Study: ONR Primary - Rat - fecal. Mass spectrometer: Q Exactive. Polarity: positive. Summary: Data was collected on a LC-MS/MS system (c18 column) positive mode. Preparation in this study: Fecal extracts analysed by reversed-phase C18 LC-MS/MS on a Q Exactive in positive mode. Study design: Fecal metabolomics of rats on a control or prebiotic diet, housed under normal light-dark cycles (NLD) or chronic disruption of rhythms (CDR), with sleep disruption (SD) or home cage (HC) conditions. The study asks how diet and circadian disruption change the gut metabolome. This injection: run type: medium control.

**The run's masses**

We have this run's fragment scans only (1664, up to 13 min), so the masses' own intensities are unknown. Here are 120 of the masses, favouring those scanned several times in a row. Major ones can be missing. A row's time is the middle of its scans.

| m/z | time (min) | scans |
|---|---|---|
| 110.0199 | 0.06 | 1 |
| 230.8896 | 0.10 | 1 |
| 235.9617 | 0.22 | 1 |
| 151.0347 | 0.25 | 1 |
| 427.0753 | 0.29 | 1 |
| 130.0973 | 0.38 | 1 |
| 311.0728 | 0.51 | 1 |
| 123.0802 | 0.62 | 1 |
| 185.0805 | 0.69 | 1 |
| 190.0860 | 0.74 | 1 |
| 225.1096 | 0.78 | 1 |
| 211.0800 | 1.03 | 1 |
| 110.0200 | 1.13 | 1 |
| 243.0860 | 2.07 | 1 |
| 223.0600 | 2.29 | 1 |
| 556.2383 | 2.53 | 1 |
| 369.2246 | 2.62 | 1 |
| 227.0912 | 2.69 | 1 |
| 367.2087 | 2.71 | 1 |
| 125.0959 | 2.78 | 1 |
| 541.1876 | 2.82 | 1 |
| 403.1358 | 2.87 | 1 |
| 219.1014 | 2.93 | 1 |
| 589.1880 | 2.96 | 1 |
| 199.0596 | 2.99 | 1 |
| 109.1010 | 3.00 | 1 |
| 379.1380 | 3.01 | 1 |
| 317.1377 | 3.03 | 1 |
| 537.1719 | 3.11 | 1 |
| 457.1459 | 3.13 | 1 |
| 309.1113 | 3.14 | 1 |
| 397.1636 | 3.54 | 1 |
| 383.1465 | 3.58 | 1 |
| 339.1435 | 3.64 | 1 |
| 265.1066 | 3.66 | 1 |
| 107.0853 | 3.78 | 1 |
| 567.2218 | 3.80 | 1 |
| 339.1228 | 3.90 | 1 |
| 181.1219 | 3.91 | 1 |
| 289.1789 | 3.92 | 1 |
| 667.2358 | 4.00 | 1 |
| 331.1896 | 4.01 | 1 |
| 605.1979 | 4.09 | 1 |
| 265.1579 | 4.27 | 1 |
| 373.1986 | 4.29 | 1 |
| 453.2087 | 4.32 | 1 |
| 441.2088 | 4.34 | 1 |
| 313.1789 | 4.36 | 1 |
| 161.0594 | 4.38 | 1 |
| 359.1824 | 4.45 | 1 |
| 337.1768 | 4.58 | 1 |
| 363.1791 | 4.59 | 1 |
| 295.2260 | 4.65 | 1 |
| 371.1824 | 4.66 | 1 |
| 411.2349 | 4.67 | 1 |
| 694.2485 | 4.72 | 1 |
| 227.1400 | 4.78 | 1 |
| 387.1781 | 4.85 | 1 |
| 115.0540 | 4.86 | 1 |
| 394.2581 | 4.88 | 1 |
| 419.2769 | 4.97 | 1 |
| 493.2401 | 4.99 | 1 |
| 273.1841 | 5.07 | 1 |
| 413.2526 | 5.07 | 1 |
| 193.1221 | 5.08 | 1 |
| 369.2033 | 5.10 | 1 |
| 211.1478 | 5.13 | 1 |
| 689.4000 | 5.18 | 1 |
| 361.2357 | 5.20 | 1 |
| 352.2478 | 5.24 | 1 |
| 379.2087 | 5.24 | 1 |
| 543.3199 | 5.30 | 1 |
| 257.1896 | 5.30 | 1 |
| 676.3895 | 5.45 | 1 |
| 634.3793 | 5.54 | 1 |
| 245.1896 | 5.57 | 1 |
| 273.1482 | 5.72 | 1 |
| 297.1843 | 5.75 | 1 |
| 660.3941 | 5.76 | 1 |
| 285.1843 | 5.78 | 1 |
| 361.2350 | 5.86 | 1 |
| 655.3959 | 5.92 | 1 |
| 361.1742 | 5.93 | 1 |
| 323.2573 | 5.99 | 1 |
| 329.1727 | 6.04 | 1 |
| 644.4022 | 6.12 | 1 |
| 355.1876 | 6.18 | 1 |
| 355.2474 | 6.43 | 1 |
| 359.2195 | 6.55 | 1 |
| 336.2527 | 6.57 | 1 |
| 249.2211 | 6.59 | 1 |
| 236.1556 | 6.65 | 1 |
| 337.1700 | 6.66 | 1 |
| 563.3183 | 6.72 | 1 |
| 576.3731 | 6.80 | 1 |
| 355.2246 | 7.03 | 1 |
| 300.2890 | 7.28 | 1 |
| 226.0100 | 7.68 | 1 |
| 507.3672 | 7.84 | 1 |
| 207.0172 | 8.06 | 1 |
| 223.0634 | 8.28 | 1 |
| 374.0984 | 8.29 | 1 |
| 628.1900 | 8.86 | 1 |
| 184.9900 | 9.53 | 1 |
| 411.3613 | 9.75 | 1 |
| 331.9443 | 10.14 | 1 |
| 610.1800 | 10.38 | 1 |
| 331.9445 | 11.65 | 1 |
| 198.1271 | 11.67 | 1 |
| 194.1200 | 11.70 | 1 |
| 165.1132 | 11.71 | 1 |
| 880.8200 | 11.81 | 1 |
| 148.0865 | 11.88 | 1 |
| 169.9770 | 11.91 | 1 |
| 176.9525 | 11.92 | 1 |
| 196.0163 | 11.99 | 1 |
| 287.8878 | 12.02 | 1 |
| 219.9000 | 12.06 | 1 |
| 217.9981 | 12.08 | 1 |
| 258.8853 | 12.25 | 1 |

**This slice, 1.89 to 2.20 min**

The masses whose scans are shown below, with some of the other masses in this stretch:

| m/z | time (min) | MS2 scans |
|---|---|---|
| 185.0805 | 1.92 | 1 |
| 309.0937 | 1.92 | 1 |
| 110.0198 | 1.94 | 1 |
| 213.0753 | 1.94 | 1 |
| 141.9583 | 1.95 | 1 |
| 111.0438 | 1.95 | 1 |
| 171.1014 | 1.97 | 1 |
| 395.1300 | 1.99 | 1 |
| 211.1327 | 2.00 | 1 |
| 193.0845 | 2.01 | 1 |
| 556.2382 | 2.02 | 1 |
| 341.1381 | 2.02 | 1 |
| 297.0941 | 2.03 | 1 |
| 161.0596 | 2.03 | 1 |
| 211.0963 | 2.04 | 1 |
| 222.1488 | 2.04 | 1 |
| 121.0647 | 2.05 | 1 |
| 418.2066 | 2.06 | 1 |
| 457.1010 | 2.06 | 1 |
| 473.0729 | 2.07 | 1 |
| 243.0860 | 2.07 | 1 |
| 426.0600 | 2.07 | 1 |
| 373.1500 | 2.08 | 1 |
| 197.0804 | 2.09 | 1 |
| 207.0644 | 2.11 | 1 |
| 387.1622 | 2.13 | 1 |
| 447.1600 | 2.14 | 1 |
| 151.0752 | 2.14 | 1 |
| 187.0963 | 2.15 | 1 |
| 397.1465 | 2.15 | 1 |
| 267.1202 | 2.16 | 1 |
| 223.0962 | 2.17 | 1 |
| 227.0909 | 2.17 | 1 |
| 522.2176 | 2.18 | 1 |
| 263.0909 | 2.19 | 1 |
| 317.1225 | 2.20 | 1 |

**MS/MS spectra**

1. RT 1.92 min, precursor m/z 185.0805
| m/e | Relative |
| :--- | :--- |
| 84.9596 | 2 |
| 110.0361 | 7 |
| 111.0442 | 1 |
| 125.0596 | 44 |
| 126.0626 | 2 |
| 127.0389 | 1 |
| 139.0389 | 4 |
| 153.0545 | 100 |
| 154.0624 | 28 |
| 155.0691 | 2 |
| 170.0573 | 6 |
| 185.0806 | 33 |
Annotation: Level 2: 3,4,5-Trimethoxyphenol | C9H12O4 | [M+H]+ | COc1cc(O)cc(OC)c1OC.
Annotated peaks: 185.0806: precursor; 154.0624: C8H10O3+•; 153.0545: C8H9O3+ loss of CH4O; 139.0389: C7H7O3+ loss of C2H6O; 127.0389: C6H7O3+ loss of C3H6O; 125.0596: C7H9O2+ loss of C2H4O2; 111.0442: C6H7O2+ loss of C3H6O2

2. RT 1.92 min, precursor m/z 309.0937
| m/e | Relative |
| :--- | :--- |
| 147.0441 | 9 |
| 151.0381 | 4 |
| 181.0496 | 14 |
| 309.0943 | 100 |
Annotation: Ion C13H18NaO7+, likely [M+Na]+ of C13H18O7; structure open.
Possible structures for C13H18O7 [M+Na]+ (probability): 0.41 Salicin, OCc1ccccc1OC1OC(CO)C(O)C(O)C1O; 0.59 something else
Annotated peaks: 309.0943: precursor; 181.0496: C9H9O4+ loss of C4H9NaO3; 151.0381: C8H7O3+ loss of C5H11NaO4; 147.0441: C9H7O2+

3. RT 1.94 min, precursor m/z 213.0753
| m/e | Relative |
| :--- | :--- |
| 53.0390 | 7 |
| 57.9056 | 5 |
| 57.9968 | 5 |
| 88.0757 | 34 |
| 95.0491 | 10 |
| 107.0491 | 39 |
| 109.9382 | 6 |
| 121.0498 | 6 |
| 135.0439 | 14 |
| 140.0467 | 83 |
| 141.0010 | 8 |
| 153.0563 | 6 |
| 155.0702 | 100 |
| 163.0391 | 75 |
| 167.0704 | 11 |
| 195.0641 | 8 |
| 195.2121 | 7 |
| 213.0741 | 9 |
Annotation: Likely Danielone, COc1cc(C(=O)CO)cc(OC)c1O (C10H12O5, [M+H]+).
Possible structures for C10H12O5 [M+H]+ (probability): 0.74 Danielone, COc1cc(C(=O)CO)cc(OC)c1O; 0.26 something else
Annotated peaks: 213.0741: precursor; 167.0704: C9H11O3+ loss of CH2O2; 163.0391: C9H7O3+; 155.0702: C8H11O3+ (piece *c1cc(OC)c(O)c(OC)c1); 140.0467: C7H8O3+•; 135.0439: C8H7O2+ methylenedioxybenzyl or methoxybenzoyl; 121.0498: C4H9O4+ loss of C6H4O; 107.0491: C7H7O+ loss of C3H6O4; 95.0491: C6H7O+ loss of C4H6O4; 53.0390: C4H5+ loss of C6H8O5

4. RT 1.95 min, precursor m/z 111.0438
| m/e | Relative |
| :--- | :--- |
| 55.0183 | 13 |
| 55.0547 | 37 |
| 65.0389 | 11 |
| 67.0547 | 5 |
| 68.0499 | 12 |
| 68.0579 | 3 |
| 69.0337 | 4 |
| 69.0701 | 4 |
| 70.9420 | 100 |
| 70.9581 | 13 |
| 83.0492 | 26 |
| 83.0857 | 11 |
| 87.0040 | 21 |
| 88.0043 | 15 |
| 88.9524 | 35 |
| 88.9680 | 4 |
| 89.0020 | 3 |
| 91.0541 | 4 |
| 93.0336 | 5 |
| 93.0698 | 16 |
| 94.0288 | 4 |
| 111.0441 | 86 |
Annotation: The ion is C6H7O2+.

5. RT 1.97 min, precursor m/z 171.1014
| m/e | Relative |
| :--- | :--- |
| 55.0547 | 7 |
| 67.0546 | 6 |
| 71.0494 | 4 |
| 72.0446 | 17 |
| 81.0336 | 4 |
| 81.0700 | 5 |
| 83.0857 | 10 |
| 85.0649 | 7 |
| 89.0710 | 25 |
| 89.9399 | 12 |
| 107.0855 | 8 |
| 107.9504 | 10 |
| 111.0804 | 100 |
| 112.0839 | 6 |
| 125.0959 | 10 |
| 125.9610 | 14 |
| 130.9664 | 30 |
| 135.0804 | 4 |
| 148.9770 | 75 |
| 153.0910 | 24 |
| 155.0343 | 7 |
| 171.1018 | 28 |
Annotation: Ion C9H15O3+, likely [M+H]+ of C9H14O3; structure open.

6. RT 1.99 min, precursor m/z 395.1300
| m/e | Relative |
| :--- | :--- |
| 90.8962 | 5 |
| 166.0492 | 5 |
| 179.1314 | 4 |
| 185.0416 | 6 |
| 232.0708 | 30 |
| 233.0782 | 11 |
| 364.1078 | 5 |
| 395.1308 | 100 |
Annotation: Likely Syringin, COc1cc(C=CCO)cc(OC)c1OC1OC(CO)C(O)C(O)C1O or a close isomer (C17H24O9, [M+Na]+).
Annotated peaks: 395.1308: precursor; 233.0782: C11H14NaO4+ loss of C6H10O5; 232.0708: C11H13NaO4+•; 185.0416: C6H10NaO5+

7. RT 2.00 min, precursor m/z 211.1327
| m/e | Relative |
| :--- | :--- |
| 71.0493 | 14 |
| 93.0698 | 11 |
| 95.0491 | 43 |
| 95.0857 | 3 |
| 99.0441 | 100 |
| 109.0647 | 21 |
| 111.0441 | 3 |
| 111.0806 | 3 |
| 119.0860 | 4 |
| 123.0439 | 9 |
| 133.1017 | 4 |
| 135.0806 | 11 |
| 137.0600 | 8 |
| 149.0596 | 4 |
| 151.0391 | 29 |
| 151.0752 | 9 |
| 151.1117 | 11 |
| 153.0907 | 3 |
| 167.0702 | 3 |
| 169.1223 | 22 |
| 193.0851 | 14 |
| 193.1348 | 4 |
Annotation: The ion is C12H19O3+.
Annotated peaks: 169.1223: C10H17O2+ loss of C2H2O; 151.1117: C10H15O+ loss of C2H4O2; 151.0752: C9H11O2+ loss of C3H8O; 137.0600: C8H9O2+ loss of C4H10O; 135.0806: C9H11O+ loss of C3H8O2; 123.0439: C7H7O2+ loss of C5H12O; 109.0647: C7H9O+ loss of C5H10O2; 99.0441: C5H7O2+ loss of C7H12O; 95.0491: C6H7O+ loss of C6H12O2; 93.0698: C7H9+ loss of C5H10O3; 71.0493: C4H7O+ loss of C8H12O2

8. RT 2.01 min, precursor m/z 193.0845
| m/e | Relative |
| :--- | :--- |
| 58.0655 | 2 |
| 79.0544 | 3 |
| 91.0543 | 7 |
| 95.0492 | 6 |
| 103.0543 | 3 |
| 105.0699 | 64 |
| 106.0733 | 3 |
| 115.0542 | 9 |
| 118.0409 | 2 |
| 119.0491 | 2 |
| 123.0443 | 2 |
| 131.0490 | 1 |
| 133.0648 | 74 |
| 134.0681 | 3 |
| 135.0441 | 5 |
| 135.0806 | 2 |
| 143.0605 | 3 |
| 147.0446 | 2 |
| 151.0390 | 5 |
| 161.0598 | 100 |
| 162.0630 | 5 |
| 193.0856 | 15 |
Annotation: Mass differences fit CH4O to 161.0598, C2H4O2 to 133.0648. Fragments with one fitting formula: 115.0542 C9H7+, 105.0699 C8H9+, 95.0492 C6H7O+, 91.0543 C7H7+.

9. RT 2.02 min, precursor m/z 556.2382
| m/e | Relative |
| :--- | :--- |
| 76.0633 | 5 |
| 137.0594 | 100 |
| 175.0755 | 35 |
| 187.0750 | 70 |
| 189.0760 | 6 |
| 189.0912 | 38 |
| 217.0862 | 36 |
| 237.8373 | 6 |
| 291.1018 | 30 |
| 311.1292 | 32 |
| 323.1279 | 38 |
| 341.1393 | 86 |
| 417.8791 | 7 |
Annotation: [M+NH4]+ of C26H34O12: COc1cc(C(O)C2COC(c3ccc(OC4OC(CO)C(O)C(O)C4O)c(OC)c3)C2CO)ccc1O, or an isomer much like it.
Possible structures for C26H34O12 [M+NH4]+ (probability): 0.08 olivil 4-O-glucopyranoside, COc1cc(CC2(O)COC(c3ccc(OC4OC(CO)C(O)C(O)C4O)c(OC)c3)C2CO)ccc1O; 0.08 COc1cc(C(O)C2COC(c3ccc(OC4OC(CO)C(O)C(O)C4O)c(OC)c3)C2CO)ccc1O; 0.06 Olivil 4'-O-glucoside, COc1cc(C2OCC(O)(Cc3ccc(OC4OC(CO)C(O)C(O)C4O)c(OC)c3)C2CO)ccc1O; 0.05 COc1cc2c(cc1O)CC(O)(CO)C(CO)C2c1ccc(OC2OC(CO)C(O)C(O)C2O)c(OC)c1; 0.04 Tanegoside (Not validated), COc1cc(C2OCC(C(OC3OC(CO)C(O)C(O)C3O)c3ccc(O)c(OC)c3)C2CO)ccc1O; 0.69 something else
Annotated peaks: 291.1018: C19H15O3+; 217.0862: C13H13O3+; 189.0912: C12H13O2+; 189.0760: C8H13O5+; 187.0750: C12H11O2+; 175.0755: C11H11O2+; 137.0594: C8H9O2+

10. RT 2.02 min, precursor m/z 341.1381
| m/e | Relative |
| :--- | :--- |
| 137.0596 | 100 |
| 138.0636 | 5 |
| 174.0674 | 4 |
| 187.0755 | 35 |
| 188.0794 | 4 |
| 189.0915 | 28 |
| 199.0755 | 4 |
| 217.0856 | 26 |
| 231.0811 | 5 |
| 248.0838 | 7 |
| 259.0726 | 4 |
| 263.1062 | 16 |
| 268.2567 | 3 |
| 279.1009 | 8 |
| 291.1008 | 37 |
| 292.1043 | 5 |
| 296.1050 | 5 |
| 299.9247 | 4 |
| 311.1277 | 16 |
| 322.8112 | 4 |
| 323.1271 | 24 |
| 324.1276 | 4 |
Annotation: The ion is C20H21O5+.
Annotated peaks: 323.1271: C20H19O4+ loss of H2O; 311.1277: C19H19O4+ loss of CH2O; 291.1008: C19H15O3+; 279.1009: C18H15O3+ loss of C2H6O2; 263.1062: C18H15O2+ loss of C2H6O3; 231.0811: C17H11O+; 217.0856: C13H13O3+ loss of C7H8O2; 199.0755: C13H11O2+ loss of C7H10O3; 189.0915: C12H13O2+ loss of C8H8O3; 187.0755: C12H11O2+ loss of C8H10O3; 137.0596: C8H9O2+

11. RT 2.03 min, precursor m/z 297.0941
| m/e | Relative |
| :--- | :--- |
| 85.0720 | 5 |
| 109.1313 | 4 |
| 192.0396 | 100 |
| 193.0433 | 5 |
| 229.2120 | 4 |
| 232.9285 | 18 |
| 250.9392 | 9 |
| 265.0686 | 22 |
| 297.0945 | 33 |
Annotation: Mass differences fit CH4O to 265.0686. Tentative formulas, best first: C12H18NaO7+, score 0.20.

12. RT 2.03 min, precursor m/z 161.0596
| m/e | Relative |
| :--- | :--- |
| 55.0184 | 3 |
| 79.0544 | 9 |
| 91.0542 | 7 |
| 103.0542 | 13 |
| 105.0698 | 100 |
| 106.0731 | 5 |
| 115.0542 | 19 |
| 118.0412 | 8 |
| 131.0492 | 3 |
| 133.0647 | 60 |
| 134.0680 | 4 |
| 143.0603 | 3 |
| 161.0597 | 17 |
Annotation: The ion is C10H9O2+.
Annotated peaks: 161.0597: precursor; 133.0647: C9H9O+ loss of CO; 115.0542: C9H7+ loss of CH2O2; 105.0698: C8H9+ loss of C2O2; 103.0542: C8H7+ loss of C2H2O2; 91.0542: C7H7+ loss of C3H2O2; 79.0544: C6H7+ loss of C4H2O2

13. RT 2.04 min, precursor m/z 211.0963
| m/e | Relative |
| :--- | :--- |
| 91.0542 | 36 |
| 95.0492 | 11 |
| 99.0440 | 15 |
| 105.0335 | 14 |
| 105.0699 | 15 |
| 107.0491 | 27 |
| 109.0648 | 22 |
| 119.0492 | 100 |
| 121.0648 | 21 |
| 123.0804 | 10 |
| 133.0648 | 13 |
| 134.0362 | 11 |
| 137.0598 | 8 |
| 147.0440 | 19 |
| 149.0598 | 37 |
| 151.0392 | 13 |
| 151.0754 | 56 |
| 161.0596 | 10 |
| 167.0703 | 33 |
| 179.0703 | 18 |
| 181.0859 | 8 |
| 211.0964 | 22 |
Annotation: The ion is C11H15O4+.
Annotated peaks: 211.0964: precursor; 181.0859: C10H13O3+ loss of CH2O; 179.0703: C10H11O3+ loss of CH4O; 167.0703: C9H11O3+ loss of C2H4O; 161.0596: C10H9O2+; 151.0754: C9H11O2+ loss of C2H4O2; 151.0392: C8H7O3+ loss of C3H8O; 149.0598: C9H9O2+ loss of C2H6O2; 147.0440: C9H7O2+; 137.0598: C8H9O2+ loss of C3H6O2; 134.0362: C8H6O2+•; 133.0648: C9H9O+ loss of C2H6O3; 123.0804: C8H11O+ loss of C3H4O3; 121.0648: C8H9O+ loss of C3H6O3; 119.0492: C8H7O+ loss of C3H8O3; 109.0648: C7H9O+ loss of C4H6O3; 107.0491: C7H7O+ loss of C4H8O3; 105.0699: C8H9+ loss of C3H6O4; 105.0335: C7H5O+ loss of C4H10O3; 99.0440: C5H7O2+ loss of C6H8O2; 95.0492: C6H7O+ loss of C5H8O3; 91.0542: C7H7+ loss of C4H8O4

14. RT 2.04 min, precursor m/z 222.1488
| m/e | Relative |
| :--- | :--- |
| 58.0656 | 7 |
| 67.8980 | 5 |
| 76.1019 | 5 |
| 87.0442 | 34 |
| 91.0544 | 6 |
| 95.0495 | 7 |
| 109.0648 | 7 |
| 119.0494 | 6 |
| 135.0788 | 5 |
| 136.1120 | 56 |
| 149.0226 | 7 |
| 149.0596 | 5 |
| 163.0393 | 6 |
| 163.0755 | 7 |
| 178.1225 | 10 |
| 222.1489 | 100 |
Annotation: The ion is C13H20NO2+.
Annotated peaks: 222.1489: precursor; 178.1225: C11H16NO+ loss of C2H4O; 163.0755: C10H11O2+ loss of C3H9N; 149.0596: C9H9O2+ loss of C4H11N; 136.1120: C9H14N+ loss of C4H6O2; 119.0494: C8H7O+ loss of C5H13NO; 109.0648: C7H9O+ loss of C6H11NO; 95.0495: C6H7O+ loss of C7H13NO; 91.0544: C7H7+ loss of C6H13NO2; 87.0442: C4H7O2+ loss of C9H13N; 58.0656: C3H8N+ loss of C10H12O2

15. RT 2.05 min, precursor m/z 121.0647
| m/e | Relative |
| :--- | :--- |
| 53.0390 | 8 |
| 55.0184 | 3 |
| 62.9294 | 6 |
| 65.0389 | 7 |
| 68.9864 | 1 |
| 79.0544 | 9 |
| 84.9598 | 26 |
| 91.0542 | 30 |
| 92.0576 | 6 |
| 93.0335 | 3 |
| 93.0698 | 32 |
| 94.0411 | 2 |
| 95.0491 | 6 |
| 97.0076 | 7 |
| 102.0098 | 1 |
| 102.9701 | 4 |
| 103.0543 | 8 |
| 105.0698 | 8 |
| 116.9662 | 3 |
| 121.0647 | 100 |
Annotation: The ion is C8H9O+.
Annotated peaks: 121.0647: precursor; 103.0543: C8H7+ loss of H2O; 95.0491: C6H7O+ loss of C2H2; 93.0698: C7H9+ loss of CO; 93.0335: C6H5O+ loss of C2H4; 91.0542: C7H7+ loss of CH2O; 79.0544: C6H7+ loss of C2H2O; 65.0389: C5H5+ loss of C3H4O; 55.0184: C3H3O+ loss of C5H6; 53.0390: C4H5+ loss of C4H4O

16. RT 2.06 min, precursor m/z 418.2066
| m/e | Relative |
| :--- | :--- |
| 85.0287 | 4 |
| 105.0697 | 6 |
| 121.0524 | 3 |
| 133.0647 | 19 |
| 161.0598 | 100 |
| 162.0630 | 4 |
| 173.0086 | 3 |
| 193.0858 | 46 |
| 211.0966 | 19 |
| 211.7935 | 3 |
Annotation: Ion C19H32NO9+, likely [M+NH4]+ of C19H28O9; structure open.
Annotated peaks: 211.0966: C11H15O4+; 193.0858: C11H13O3+; 161.0598: C10H9O2+; 133.0647: C9H9O+; 105.0697: C8H9+; 85.0287: C4H5O2+

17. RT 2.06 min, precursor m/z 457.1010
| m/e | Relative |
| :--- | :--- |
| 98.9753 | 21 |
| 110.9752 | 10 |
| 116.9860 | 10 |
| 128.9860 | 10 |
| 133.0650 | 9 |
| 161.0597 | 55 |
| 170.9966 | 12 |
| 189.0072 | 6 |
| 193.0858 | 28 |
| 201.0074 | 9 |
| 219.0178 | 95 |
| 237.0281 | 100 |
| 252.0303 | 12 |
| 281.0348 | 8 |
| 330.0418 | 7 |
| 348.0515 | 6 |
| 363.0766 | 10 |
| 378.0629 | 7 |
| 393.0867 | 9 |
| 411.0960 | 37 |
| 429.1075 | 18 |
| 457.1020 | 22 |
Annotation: Reads as metal adduct ion.

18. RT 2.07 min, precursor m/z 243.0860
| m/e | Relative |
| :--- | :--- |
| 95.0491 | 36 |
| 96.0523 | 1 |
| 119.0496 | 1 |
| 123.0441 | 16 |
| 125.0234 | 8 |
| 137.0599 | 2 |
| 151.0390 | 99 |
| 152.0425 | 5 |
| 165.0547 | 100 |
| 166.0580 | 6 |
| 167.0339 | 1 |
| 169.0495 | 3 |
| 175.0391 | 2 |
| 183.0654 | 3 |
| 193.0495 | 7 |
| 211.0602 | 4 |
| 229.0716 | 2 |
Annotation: Ion C11H15O6+, likely [M+H]+ of C11H14O6; structure open. Class: Prenol lipids.
Possible structures for C11H14O6 [M+H]+ (probability): 0.12 Elenolic acid, COC(=O)C1=COC(C)C(C=O)C1CC(=O)O; 0.04 CC=C1C(O)OC=C(C(=O)OC)C1CC(=O)O (in silico); 0.84 something else
Annotated peaks: 211.0602: C10H11O5+ loss of CH4O; 193.0495: C10H9O4+; 165.0547: C9H9O3+ loss of C2H6O3; 151.0390: C8H7O3+ loss of C3H8O3; 125.0234: C6H5O3+ loss of C5H10O3; 123.0441: C7H7O2+ loss of C4H8O4; 95.0491: C6H7O+ loss of C5H8O5

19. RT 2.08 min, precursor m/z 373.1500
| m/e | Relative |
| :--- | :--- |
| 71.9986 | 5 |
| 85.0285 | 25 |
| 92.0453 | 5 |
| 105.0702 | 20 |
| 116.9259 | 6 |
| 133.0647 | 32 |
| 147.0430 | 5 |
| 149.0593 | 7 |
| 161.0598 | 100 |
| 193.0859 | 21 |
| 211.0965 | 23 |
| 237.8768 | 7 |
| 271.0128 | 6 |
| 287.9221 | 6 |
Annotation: [M+H]+ of C17H24O9. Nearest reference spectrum Syringin, COc1cc(C=CCO)cc(OC)c1OC1OC(CO)C(O)C(O)C1O; the fit is partial, so an isomer is as likely.
Annotated peaks: 211.0965: C11H15O4+ loss of C6H10O5; 193.0859: C11H13O3+ loss of C6H12O6; 161.0598: C10H9O2+; 149.0593: C9H9O2+; 133.0647: C9H9O+; 105.0702: C8H9+; 85.0285: C4H5O2+

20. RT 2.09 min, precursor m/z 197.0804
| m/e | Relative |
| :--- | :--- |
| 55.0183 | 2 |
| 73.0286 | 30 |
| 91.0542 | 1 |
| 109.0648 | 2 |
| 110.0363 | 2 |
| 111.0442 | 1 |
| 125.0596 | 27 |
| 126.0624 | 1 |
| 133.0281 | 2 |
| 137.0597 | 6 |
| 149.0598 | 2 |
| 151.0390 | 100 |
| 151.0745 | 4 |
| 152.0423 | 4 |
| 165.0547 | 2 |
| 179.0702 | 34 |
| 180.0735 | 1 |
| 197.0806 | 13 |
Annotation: Tentatively beta-Hydroxypropiovanillone, COc1cc(C(=O)CCO)ccc1O (C10H12O4, [M+H]+).
Possible structures for C10H12O4 [M+H]+ (probability): 0.57 beta-Hydroxypropiovanillone, COc1cc(C(=O)CCO)ccc1O; 0.03 3-hydroxy-1-(3-hydroxy-4-methoxyphenyl)propan-1-one, COc1ccc(C(=O)CCO)cc1O; 0.40 something else
Annotated peaks: 197.0806: precursor; 179.0702: C10H11O3+ loss of H2O; 151.0745: C9H11O2+ loss of CH2O2; 151.0390: C8H7O3+ loss of C2H6O; 137.0597: C8H9O2+ loss of C2H4O2; 125.0596: C7H9O2+ loss of C3H4O2; 73.0286: C3H5O2+ loss of C7H8O2

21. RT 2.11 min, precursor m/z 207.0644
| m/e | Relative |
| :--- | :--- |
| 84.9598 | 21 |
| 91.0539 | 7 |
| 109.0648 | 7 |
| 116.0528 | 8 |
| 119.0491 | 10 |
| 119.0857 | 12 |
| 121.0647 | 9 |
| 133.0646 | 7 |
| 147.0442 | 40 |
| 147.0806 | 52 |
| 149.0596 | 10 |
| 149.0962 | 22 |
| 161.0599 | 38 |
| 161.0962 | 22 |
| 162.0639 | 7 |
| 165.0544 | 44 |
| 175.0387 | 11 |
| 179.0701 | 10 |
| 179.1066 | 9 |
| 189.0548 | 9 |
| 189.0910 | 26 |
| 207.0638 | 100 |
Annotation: The ion is C11H11O4+.
Annotated peaks: 207.0638: precursor; 189.0548: C11H9O3+ loss of H2O; 179.0701: C10H11O3+ loss of CO; 175.0387: C10H7O3+ loss of CH4O; 165.0544: C9H9O3+ loss of C2H2O; 161.0599: C10H9O2+ loss of CH2O2; 149.0596: C9H9O2+ loss of C2H2O2; 147.0442: C9H7O2+ loss of C2H4O2; 133.0646: C9H9O+ loss of C2H2O3; 121.0647: C8H9O+ loss of C3H2O3; 119.0857: C9H11+ loss of C2O4; 119.0491: C8H7O+ loss of C3H4O3; 109.0648: C7H9O+ loss of C4H2O3; 91.0539: C7H7+ loss of C4H4O4

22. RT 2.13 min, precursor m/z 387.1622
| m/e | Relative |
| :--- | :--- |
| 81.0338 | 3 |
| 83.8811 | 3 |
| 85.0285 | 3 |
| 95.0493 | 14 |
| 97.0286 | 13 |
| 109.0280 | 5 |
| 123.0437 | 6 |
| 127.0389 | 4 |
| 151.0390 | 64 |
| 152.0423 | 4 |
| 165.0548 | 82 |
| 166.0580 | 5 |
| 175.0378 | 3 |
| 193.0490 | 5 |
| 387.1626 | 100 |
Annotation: Fragments with one fitting formula: 123.0437 C7H7O2+, 109.0280 C6H5O2+, 97.0286 C5H5O2+, 95.0493 C6H7O+.

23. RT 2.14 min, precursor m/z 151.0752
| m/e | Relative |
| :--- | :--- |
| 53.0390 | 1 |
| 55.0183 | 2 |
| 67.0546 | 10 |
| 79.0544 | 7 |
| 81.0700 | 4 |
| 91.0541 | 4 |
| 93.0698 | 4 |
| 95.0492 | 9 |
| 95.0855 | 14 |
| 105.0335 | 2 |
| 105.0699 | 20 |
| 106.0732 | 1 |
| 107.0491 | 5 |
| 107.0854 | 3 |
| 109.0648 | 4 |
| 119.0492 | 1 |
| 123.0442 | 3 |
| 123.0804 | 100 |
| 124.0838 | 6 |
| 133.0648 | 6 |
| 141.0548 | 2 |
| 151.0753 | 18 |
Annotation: The ion is C9H11O2+. May be an in-source fragment.
Annotated peaks: 151.0753: precursor; 133.0648: C9H9O+ loss of H2O; 123.0804: C8H11O+ loss of CO; 109.0648: C7H9O+ loss of C2H2O; 107.0491: C7H7O+ loss of C2H4O; 105.0699: C8H9+ loss of CH2O2; 95.0855: C7H11+ loss of C2O2; 95.0492: C6H7O+ loss of C3H4O; 91.0541: C7H7+ loss of C2H4O2; 81.0700: C6H9+ loss of C3H2O2; 79.0544: C6H7+ loss of C3H4O2; 67.0546: C5H7+ loss of C4H4O2

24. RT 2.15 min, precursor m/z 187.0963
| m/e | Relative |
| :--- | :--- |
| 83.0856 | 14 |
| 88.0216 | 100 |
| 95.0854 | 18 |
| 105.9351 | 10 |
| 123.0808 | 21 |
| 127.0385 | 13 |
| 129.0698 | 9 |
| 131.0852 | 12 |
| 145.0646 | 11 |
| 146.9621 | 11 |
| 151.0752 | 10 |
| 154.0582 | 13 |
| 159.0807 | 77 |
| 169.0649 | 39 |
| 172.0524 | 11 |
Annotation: Ion formula probably C9H15O4+. The call may need more than this one scan.

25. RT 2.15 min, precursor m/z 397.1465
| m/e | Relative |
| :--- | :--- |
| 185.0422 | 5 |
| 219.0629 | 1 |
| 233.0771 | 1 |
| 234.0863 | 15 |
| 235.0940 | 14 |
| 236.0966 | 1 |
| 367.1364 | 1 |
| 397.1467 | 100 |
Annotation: Tentatively Dihydrosyringin, COc1cc(CCCO)cc(OC)c1OC1OC(CO)C(O)C(O)C1O or a related isomer (C17H26O9, [M+Na]+).
Annotated peaks: 397.1467: precursor; 367.1364: C16H24NaO8+ loss of CH2O; 235.0940: C11H16NaO4+ loss of C6H10O5; 234.0863: C11H15NaO4+•; 219.0629: C10H12NaO4+ loss of C7H14O5; 185.0422: C6H10NaO5+

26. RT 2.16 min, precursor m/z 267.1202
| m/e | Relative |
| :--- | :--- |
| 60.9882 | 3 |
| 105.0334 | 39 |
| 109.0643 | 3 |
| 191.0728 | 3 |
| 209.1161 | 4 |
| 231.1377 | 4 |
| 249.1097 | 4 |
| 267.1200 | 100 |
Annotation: Ion formula probably C12H20NaO5+. This ion alone may not settle the call.
Annotated peaks: 267.1200: precursor; 249.1097: C12H18NaO4+ loss of H2O; 109.0643: C7H9O+ loss of C5H11NaO4; 105.0334: C7H5O+

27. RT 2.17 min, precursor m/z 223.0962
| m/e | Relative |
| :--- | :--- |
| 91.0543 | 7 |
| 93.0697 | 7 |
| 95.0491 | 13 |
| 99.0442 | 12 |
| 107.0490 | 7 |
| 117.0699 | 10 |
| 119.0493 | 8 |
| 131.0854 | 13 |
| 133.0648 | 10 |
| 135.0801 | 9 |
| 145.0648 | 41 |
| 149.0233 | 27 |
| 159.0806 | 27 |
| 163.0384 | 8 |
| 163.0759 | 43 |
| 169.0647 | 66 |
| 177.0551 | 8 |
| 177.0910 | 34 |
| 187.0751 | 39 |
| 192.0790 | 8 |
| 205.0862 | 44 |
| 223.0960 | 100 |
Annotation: Ion C12H15O4+, likely [M+H]+ of C12H14O4; structure open.
Annotated peaks: 223.0960: precursor; 205.0862: C12H13O3+ loss of H2O; 192.0790: C11H12O3+•; 187.0751: C12H11O2+ loss of 2 H2O; 177.0910: C11H13O2+ loss of CH2O2; 177.0551: C10H9O3+ loss of C2H6O; 169.0647: C12H9O+ loss of 3 H2O; 163.0759: C10H11O2+ loss of C2H4O2; 163.0384: C9H7O3+ loss of C3H8O; 159.0806: C11H11O+ loss of CH2O2 + H2O; 149.0233: C8H5O3+ loss of C4H10O; 145.0648: C10H9O+ loss of C2H6O3; 135.0801: C9H11O+ loss of C3H4O3; 133.0648: C9H9O+ loss of C3H6O3; 131.0854: C10H11+ loss of C2H4O4; 119.0493: C8H7O+ loss of C4H8O3; 117.0699: C9H9+ loss of C3H6O4; 107.0490: C7H7O+ loss of C5H8O3; 99.0442: C5H7O2+ loss of C7H8O2; 95.0491: C6H7O+ loss of C6H8O3; 93.0697: C7H9+ loss of C5H6O4; 91.0543: C7H7+ loss of C5H8O4

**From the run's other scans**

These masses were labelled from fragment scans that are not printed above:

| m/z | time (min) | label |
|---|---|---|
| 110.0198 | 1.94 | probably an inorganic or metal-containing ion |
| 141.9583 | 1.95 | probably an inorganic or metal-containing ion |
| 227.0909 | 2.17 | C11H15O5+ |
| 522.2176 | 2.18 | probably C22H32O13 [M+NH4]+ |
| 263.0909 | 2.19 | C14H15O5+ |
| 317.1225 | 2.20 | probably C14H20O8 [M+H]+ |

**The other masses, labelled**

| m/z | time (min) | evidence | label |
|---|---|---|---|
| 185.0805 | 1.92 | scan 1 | putatively 3,4,5-Trimethoxyphenol, C9H12O4 [M+H]+ |
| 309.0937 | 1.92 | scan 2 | probably C13H18O7 [M+Na]+ |
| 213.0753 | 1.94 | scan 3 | likely Danielone, C10H12O5 [M+H]+ |
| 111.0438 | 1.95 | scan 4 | probably C6H7O2+ |
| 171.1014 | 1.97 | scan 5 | probably C9H14O3 [M+H]+ |
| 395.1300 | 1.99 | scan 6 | likely Syringin or an isomer, C17H24O9 [M+Na]+ |
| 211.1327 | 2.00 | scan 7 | C12H19O3+ |
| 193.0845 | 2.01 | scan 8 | unknown |
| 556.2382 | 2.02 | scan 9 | COc1cc(C(O)C2COC(c3ccc(OC4OC(CO)C(O)C(O)C4O)c(OC)c3)C2CO)ccc1O or an isomer, C26H34O12 [M+NH4]+ |
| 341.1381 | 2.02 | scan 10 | C20H21O5+ |
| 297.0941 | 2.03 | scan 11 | unknown |
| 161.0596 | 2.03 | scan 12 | C10H9O2+ |
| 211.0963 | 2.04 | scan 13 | C11H15O4+ |
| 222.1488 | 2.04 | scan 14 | C13H20NO2+ |
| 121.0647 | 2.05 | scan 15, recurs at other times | C8H9O+ (perhaps background, or a peak's tail) |
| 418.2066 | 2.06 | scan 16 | probably C19H28O9 [M+NH4]+ |
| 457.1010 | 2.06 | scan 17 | probably a metal adduct ion |
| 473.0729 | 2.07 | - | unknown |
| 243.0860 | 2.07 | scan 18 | probably C11H14O6 [M+H]+ |
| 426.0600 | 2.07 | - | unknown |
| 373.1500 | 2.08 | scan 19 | tentatively Syringin or an isomer, C17H24O9 [M+H]+ |
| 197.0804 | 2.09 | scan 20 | tentatively beta-Hydroxypropiovanillone, C10H12O4 [M+H]+ |
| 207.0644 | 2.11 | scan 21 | C11H11O4+ |
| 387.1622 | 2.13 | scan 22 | unknown |
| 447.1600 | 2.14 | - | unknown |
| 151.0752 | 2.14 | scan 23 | C9H11O2+ |
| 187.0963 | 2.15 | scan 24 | tentatively C9H15O4+ |
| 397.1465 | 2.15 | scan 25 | tentatively Dihydrosyringin or an isomer, C17H26O9 [M+Na]+ |
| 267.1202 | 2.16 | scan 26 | tentatively C12H20NaO5+ |
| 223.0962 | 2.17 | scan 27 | probably C12H14O4 [M+H]+ |